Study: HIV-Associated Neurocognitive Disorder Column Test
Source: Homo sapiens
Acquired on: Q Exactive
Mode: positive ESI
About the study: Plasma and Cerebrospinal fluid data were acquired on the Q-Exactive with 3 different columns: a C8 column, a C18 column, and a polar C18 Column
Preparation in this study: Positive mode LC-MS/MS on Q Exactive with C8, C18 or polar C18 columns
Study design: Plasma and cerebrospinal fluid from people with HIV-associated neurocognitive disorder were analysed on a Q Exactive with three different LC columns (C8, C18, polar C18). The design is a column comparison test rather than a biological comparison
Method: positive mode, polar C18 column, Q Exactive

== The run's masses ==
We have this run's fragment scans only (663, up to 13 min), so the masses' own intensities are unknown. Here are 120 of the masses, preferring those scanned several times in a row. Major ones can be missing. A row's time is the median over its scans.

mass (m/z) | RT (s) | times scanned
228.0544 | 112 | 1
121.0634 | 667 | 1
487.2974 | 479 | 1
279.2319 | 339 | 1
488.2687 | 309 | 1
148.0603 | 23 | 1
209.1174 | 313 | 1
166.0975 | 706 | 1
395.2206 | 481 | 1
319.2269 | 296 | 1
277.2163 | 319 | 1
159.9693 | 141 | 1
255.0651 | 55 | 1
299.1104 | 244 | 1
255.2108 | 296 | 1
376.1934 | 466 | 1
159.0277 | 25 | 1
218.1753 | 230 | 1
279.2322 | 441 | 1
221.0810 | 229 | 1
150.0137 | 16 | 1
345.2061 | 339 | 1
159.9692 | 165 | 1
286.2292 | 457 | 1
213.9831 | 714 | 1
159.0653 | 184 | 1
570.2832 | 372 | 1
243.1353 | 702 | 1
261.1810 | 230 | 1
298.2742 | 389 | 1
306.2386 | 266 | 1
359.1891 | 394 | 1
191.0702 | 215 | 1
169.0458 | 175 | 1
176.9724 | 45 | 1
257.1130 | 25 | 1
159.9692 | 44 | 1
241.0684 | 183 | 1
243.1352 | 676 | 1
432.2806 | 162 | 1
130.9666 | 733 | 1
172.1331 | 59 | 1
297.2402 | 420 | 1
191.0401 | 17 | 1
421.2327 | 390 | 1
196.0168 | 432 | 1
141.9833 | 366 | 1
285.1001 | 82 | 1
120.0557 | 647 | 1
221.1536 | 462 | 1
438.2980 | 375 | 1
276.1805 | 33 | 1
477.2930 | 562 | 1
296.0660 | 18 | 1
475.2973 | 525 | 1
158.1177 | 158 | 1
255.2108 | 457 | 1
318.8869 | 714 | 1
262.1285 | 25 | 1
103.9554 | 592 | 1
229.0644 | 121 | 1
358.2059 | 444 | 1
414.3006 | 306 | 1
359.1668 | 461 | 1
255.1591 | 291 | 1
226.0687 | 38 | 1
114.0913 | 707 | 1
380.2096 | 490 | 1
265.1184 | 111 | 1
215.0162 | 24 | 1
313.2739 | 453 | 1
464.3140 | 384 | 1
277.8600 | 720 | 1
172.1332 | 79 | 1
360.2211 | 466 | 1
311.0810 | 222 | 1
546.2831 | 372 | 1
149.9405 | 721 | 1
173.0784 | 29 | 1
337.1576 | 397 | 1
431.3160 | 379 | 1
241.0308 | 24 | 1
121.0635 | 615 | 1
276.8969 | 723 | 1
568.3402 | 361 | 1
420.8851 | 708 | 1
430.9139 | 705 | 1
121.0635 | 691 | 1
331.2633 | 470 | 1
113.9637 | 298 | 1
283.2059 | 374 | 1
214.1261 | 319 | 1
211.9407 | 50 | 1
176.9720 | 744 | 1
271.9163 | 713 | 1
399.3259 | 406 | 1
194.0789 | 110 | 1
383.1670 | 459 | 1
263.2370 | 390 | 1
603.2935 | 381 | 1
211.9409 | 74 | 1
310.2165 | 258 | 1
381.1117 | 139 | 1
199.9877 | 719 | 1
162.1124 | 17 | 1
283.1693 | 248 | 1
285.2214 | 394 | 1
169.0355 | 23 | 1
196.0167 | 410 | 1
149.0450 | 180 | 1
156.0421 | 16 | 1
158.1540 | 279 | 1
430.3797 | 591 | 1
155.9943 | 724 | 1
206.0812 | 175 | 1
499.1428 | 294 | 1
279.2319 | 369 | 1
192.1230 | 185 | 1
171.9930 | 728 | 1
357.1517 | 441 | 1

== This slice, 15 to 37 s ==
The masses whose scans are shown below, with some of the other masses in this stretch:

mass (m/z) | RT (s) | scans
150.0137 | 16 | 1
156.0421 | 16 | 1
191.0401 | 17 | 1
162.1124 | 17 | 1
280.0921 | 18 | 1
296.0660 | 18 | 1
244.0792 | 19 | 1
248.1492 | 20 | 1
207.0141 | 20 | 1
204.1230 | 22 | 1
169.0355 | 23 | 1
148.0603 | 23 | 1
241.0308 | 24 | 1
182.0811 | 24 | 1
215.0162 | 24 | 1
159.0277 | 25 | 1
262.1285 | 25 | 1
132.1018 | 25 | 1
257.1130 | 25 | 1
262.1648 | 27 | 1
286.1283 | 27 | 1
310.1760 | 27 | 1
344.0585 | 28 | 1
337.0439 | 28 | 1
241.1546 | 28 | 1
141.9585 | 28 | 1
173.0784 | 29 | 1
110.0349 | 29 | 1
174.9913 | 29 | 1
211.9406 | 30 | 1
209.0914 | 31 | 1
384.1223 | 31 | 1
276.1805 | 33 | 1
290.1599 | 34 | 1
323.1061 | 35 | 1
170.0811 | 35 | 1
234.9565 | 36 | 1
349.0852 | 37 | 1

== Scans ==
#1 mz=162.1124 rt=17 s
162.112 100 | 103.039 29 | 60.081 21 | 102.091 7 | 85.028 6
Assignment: Composition C7H16NO3+; not identified further.
Peaks: m/z 162.112 C7H16NO3+ (precursor) | m/z 103.039 C4H7O3+ loss of C3H9N | m/z 102.091 C5H12NO+ loss of C2H4O2 | m/z 85.028 C4H5O2+ | m/z 60.081 C3H10N+

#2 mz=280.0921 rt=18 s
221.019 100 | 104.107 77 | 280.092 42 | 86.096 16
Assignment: [M+Na]+ of C8H20NO6P: Glycero-3-phosphocholine, C[N+](C)(C)CCOP(=O)([O-])OCC(O)CO. Likely class: Glycerophospholipids.
Chance of each structure for C8H20NO6P [M+Na]+: Glycero-3-phosphocholine, C[N+](C)(C)CCOP(=O)([O-])OCC(O)CO: 0.98 | other: 0.02
Peaks: m/z 280.092 C8H20NNaO6P+ (precursor) | m/z 221.019 C5H11NaO6P+ (*CCOP(=O)([O-])OCC(O)CO) | m/z 104.107 C5H14NO+ choline | m/z 86.096 C5H12N+

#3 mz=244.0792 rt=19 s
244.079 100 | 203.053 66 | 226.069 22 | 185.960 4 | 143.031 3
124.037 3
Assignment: Likely formula C8H15NO6 ([M+Na]+, ion C8H15NNaO6+). Likely class: Organooxygen compounds.
Chance of each structure for C8H15NO6 [M+Na]+: N#CCC(O)C(O)C(O)C(O)C(O)CO (in silico): 0.15 | N-Acetyl-D-Mannosamine, CC(=O)NC(C=O)C(O)C(O)C(O)CO: 0.13 | N-acetylglucosamine, CC(=O)NC1C(O)OC(CO)C(O)C1O: 0.06 | other: 0.66
Peaks: m/z 244.079 C8H15NNaO6+ (precursor) | m/z 226.069 C8H13NNaO5+ loss of H2O | m/z 203.053 C6H12NaO6+ loss of C2H3N | m/z 143.031 C4H8NaO4+ | m/z 124.037 C4H7NNaO2+

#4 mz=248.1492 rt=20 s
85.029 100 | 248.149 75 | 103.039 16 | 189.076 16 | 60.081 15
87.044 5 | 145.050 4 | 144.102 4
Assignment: Lipid CAR 4:0;O (C11H21NO5, [M+H]+), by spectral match. Belongs to acylcarnitine.
Peaks: m/z 248.149 C11H22NO5+ (precursor) | m/z 189.076 C8H13O5+ loss of C3H9N | m/z 144.102 C7H14NO2+ | m/z 103.039 C4H7O3+ | m/z 85.029 C4H5O2+ | m/z 60.081 C3H10N+

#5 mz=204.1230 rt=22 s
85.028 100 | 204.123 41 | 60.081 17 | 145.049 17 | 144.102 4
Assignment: Composition C9H18NO4+; not identified further. Likely class: Carboxylic acids and derivatives.
Peaks: m/z 204.123 C9H18NO4+ (precursor) | m/z 145.049 C6H9O4+ loss of C3H9N | m/z 85.028 C4H5O2+ | m/z 60.081 C3H10N+

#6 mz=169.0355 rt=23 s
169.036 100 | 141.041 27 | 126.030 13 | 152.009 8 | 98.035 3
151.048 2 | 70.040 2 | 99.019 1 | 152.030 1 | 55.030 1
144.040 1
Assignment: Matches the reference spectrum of Uric acid. Formula C5H4N4O3, ion [M+H]+, structure O=c1[nH]c(=O)c2[nH]c(=O)[nH]c2[nH]1.
Peaks: m/z 169.036 C5H5N4O3+ (precursor) | m/z 141.041 C4H5N4O2+ loss of CO | m/z 126.030 C4H4N3O2+ loss of HNCO | m/z 98.035 C3H4N3O+ loss of C2HNO2

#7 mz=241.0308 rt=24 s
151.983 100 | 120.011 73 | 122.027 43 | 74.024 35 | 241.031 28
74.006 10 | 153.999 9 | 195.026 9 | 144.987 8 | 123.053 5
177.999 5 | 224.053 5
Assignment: Level 2: Cystine | C6H12N2O4S2 | [M+H]+ | NC(CSSCC(N)C(=O)O)C(=O)O.
Peaks: m/z 241.031 C6H13N2O4S2+ (precursor) | m/z 195.026 C5H11N2O2S2+ loss of CH2O2 | m/z 177.999 C5H8NO2S2+ loss of CH5NO2 | m/z 153.999 C3H8NO2S2+ loss of C3H5NO2 | m/z 151.983 C3H6NO2S2+ loss of C3H7NO2 | m/z 122.027 C3H8NO2S+ | m/z 120.011 C3H6NO2S+ | m/z 74.024 C2H4NO2+ | m/z 74.006 C2H4NS+

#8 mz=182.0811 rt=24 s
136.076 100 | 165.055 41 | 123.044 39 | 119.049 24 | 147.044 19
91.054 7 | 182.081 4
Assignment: Putatively Tyrosine (C9H11NO3, [M+H]+): c1cc(O)ccc1CC(N)C(=O)O.
Peaks: m/z 182.081 C9H12NO3+ (precursor) | m/z 165.055 C9H9O3+ loss of NH3 | m/z 147.044 C9H7O2+ loss of H2O + NH3 | m/z 136.076 C8H10NO+ loss of CH2O2 | m/z 123.044 C7H7O2+ loss of C2H5NO | m/z 119.049 C8H7O+ loss of CH5NO2 | m/z 91.054 C7H7+ loss of C2H5NO3

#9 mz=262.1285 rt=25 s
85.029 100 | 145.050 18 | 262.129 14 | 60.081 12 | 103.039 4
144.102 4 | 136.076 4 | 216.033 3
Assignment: CAR 4:1;O2, C11H19NO6, [M+H]+; acylcarnitine by its class-specific fragments. The places of the oxygens and of any double bond are not determined.
Peaks: m/z 262.129 C11H20NO6+ (precursor) | m/z 145.050 C6H9O4+ | m/z 103.039 C4H7O3+ | m/z 85.029 C4H5O2+ | m/z 60.081 C3H10N+

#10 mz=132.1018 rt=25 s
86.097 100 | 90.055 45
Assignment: Composition C6H14NO2+; not identified further. Likely class: Carboxylic acids and derivatives. Possibly formed in the source.
Peaks: m/z 90.055 C3H8NO2+ loss of C3H6 | m/z 86.097 C5H12N+ loss of CH2O2

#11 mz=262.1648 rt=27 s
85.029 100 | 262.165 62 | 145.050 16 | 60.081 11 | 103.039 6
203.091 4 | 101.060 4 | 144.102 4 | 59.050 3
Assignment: acylcarnitine; CAR 5:0;O; C12H23NO5; [M+H]+. The places of the oxygens and of any double bond are not determined.
Peaks: m/z 262.165 C12H24NO5+ (precursor) | m/z 203.091 C9H15O5+ loss of C3H9N | m/z 145.050 C6H9O4+ | m/z 144.102 C7H14NO2+ | m/z 103.039 C4H7O3+ | m/z 101.060 C5H9O2+ | m/z 85.029 C4H5O2+ | m/z 60.081 C3H10N+

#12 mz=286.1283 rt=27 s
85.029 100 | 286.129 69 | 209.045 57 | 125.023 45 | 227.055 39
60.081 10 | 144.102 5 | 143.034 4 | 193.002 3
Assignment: Composition C13H20NO6+; not identified further.
Peaks: m/z 286.129 C13H20NO6+ (precursor) | m/z 227.055 C10H11O6+ loss of C3H9N | m/z 209.045 C10H9O5+ | m/z 144.102 C7H14NO2+ | m/z 125.023 C6H5O3+ | m/z 85.029 C4H5O2+ | m/z 60.081 C3H10N+

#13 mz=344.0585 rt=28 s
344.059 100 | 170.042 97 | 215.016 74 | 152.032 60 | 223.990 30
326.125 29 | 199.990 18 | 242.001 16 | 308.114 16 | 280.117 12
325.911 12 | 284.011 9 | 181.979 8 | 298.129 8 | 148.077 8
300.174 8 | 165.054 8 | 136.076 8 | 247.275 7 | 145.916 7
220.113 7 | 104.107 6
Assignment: Likely formula C11H15NO10 ([M+Na]+, ion C11H15NNaO10+). Likely class: Carboxylic acids and derivatives. This scan alone may not settle the call.
Chance of each structure for C11H15NO10 [M+Na]+: O=C(O)CCC(NC(=O)CC(O)(CC(=O)O)C(=O)O)C(=O)O: 0.13 | O=C(O)CCC(NC(=O)C(O)(CC(=O)O)CC(=O)O)C(=O)O: 0.04 | NC(CCC(=O)OC(CC(=O)O)(CC(=O)O)C(=O)O)C(=O)O: 0.04 | NC(CCC(=O)O)C(=O)OC(CC(=O)O)(CC(=O)O)C(=O)O: 0.03 | other: 0.76
Peaks: m/z 344.059 C11H15NNaO10+ (precursor) | m/z 215.016 C6H8NaO7+ | m/z 170.042 C5H9NNaO4+ | m/z 165.054 C9H9O3+ | m/z 152.032 C5H7NNaO3+ | m/z 136.076 C8H10NO+

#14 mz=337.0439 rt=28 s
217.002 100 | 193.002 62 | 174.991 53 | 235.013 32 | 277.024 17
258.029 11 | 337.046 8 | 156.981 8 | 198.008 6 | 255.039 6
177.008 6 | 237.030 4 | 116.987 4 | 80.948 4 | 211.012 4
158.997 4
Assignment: Likely metal adduct ion.

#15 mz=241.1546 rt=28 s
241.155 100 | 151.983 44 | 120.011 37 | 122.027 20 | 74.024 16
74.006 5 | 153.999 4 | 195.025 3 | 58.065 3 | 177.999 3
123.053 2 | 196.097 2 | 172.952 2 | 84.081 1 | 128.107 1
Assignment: By mass alone: 74.024 C2H4NO2+, 58.065 C3H8N+.

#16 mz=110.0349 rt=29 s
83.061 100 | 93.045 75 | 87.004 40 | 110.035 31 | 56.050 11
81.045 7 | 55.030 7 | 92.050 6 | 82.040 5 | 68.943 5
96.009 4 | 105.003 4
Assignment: Tentative composition C4H4N3O+. The call may need more than this one scan.

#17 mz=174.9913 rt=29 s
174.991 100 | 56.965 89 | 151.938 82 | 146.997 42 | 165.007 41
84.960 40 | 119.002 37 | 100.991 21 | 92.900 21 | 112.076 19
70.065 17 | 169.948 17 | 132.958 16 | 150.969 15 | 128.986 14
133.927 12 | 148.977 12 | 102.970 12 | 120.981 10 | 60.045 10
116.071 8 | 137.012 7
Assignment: Likely inorganic or metal-containing ion.

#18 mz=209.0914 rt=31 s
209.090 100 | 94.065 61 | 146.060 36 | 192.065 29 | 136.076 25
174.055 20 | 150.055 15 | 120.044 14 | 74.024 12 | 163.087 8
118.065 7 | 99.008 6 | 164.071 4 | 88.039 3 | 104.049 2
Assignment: Neutral formula C10H12N2O3 ([M+H]+); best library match Kynurenine, SMILES c1cccc(C(=O)CC(N)C(=O)O)c1N. Belongs to Organic oxygen compounds > Organooxygen compounds.
Peaks: m/z 209.090 C10H13N2O3+ (precursor) | m/z 192.065 C10H10NO3+ loss of NH3 | m/z 174.055 C10H8NO2+ loss of H2O + NH3 | m/z 164.071 C9H10NO2+ loss of CH3NO | m/z 163.087 C9H11N2O+ loss of CH2O2 | m/z 150.055 C8H8NO2+ loss of C2H5NO | m/z 146.060 C9H8NO+ loss of CH5NO2 | m/z 136.076 C8H10NO+ (*CC(=O)c1ccccc1N) | m/z 120.044 C7H6NO+ (*C(=O)c1ccccc1N) | m/z 118.065 C8H8N+ loss of C2H5NO3 | m/z 104.049 C7H6N+ | m/z 99.008 C4H3O3+ | m/z 94.065 C6H8N+ (*c1ccccc1N) | m/z 88.039 C3H6NO2+ | m/z 74.024 C2H4NO2+

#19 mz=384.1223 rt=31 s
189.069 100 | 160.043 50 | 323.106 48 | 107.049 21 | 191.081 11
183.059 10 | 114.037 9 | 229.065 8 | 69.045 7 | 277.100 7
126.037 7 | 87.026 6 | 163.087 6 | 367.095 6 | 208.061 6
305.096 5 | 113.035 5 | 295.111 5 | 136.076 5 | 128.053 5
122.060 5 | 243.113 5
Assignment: [M+H]+ of C16H21N3O6S; a weak lead is amoxicilloic acid, CC1(C)SC(C(NC(=O)C(N)c2ccc(O)cc2)C(=O)O)NC1C(=O)O or something close to it.
Peaks: m/z 367.095 C16H19N2O6S+ loss of NH3 | m/z 323.106 C15H19N2O4S+ loss of CH3NO2 | m/z 305.096 C15H17N2O3S+ loss of CH5NO3 | m/z 295.111 C14H19N2O3S+ loss of C2H3NO3 | m/z 243.113 C14H15N2O2+ | m/z 229.065 C9H13N2O3S+ | m/z 208.061 C10H10NO4+ | m/z 191.081 C10H11N2O2+ | m/z 183.059 C8H11N2OS+ | m/z 163.087 C9H11N2O+ | m/z 160.043 C6H10NO2S+ | m/z 136.076 C8H10NO+ | m/z 128.053 C6H10NS+ | m/z 126.037 C6H8NS+ | m/z 122.060 C7H8NO+ | m/z 114.037 C5H8NS+ | m/z 113.035 C4H5N2O2+ | m/z 107.049 C7H7O+ | m/z 87.026 C4H7S+ | m/z 69.045 C3H5N2+

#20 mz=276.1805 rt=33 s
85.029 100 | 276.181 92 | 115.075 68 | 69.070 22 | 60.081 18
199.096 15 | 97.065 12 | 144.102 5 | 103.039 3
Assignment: [M+H]+ of CAR 6:0;O, C13H25NO5 (rule-based lipid annotation).
Peaks: m/z 276.181 C13H26NO5+ (precursor) | m/z 199.096 C10H15O4+ | m/z 144.102 C7H14NO2+ | m/z 115.075 C6H11O2+ | m/z 97.065 C6H9O+ | m/z 85.029 C4H5O2+ | m/z 69.070 C5H9+ | m/z 60.081 C3H10N+

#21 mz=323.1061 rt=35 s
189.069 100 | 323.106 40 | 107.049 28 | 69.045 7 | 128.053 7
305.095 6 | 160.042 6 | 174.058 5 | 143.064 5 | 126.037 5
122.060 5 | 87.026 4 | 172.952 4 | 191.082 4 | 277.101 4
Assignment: Composition C15H19N2O4S+; not identified further.
Peaks: m/z 323.106 C15H19N2O4S+ (precursor) | m/z 305.095 C15H17N2O3S+ loss of H2O | m/z 189.069 C7H13N2O2S+ | m/z 174.058 C7H12NO2S+ | m/z 160.042 C6H10NO2S+ | m/z 143.064 C6H11N2S+ | m/z 128.053 C6H10NS+ | m/z 126.037 C6H8NS+ | m/z 122.060 C7H8NO+ | m/z 107.049 C7H7O+ | m/z 87.026 C4H7S+ | m/z 69.045 C3H5N2+

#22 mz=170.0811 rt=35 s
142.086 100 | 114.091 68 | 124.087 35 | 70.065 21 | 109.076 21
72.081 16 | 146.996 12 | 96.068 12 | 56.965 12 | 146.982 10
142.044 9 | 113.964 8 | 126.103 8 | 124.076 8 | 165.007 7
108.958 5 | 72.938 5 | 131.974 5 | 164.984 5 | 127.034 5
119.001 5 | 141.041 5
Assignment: Likely formula C8H11NO3 ([M+H]+, ion C8H12NO3+).
Peaks: m/z 142.086 C7H12NO2+ loss of CO | m/z 124.076 C7H10NO+ loss of CH2O2 | m/z 114.091 C6H12NO+ loss of C2O2 | m/z 72.081 C4H10N+ loss of C4H2O3 | m/z 70.065 C4H8N+

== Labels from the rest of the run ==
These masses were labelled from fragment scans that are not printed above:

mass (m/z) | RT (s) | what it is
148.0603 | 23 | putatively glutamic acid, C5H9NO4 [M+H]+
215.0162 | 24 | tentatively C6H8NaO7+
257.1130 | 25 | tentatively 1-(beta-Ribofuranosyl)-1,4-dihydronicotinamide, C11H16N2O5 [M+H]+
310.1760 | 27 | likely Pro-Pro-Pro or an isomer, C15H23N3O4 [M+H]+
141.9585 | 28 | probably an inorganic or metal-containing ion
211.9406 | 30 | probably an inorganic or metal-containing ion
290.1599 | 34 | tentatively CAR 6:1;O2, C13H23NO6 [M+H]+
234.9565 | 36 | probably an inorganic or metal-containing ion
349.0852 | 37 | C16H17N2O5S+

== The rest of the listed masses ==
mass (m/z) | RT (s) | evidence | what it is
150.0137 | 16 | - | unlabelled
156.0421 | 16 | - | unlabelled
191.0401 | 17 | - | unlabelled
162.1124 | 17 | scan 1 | C7H16NO3+
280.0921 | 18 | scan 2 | Glycero-3-phosphocholine, C8H20NO6P [M+Na]+
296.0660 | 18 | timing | probably [M+K]+ of the molecule that gives 280.0921 (Glycero-3-phosphocholine)
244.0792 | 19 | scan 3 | probably C8H15NO6 [M+Na]+
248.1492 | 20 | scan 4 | putatively CAR 4:0;O, C11H21NO5 [M+H]+
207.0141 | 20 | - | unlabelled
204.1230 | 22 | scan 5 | C9H18NO4+
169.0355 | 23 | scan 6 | putatively Uric acid, C5H4N4O3 [M+H]+
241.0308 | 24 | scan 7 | putatively Cystine, C6H12N2O4S2 [M+H]+
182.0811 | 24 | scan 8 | putatively Tyrosine, C9H11NO3 [M+H]+
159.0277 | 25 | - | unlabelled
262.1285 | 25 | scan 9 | CAR 4:1;O2, C11H19NO6 [M+H]+
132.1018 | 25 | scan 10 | C6H14NO2+
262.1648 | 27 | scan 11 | CAR 5:0;O, C12H23NO5 [M+H]+
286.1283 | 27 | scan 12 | C13H20NO6+
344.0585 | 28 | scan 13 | probably C11H15NO10 [M+Na]+
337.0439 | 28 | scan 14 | probably a metal adduct ion
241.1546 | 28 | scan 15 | unlabelled
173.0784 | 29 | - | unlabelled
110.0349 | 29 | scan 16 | tentatively C4H4N3O+
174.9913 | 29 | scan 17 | probably an inorganic or metal-containing ion
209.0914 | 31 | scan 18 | putatively Kynurenine, C10H12N2O3 [M+H]+
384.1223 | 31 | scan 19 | tentatively amoxicilloic acid or an isomer, C16H21N3O6S [M+H]+
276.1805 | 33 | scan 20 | CAR 6:0;O, C13H25NO5 [M+H]+
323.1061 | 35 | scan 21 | C15H19N2O4S+
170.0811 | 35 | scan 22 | probably C8H11NO3 [M+H]+

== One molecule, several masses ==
- At 18 s, 2 masses probably come from one molecule, Glycero-3-phosphocholine (C8H20NO6P): 280.0921 [M+Na]+ and 296.0660 [M+K]+.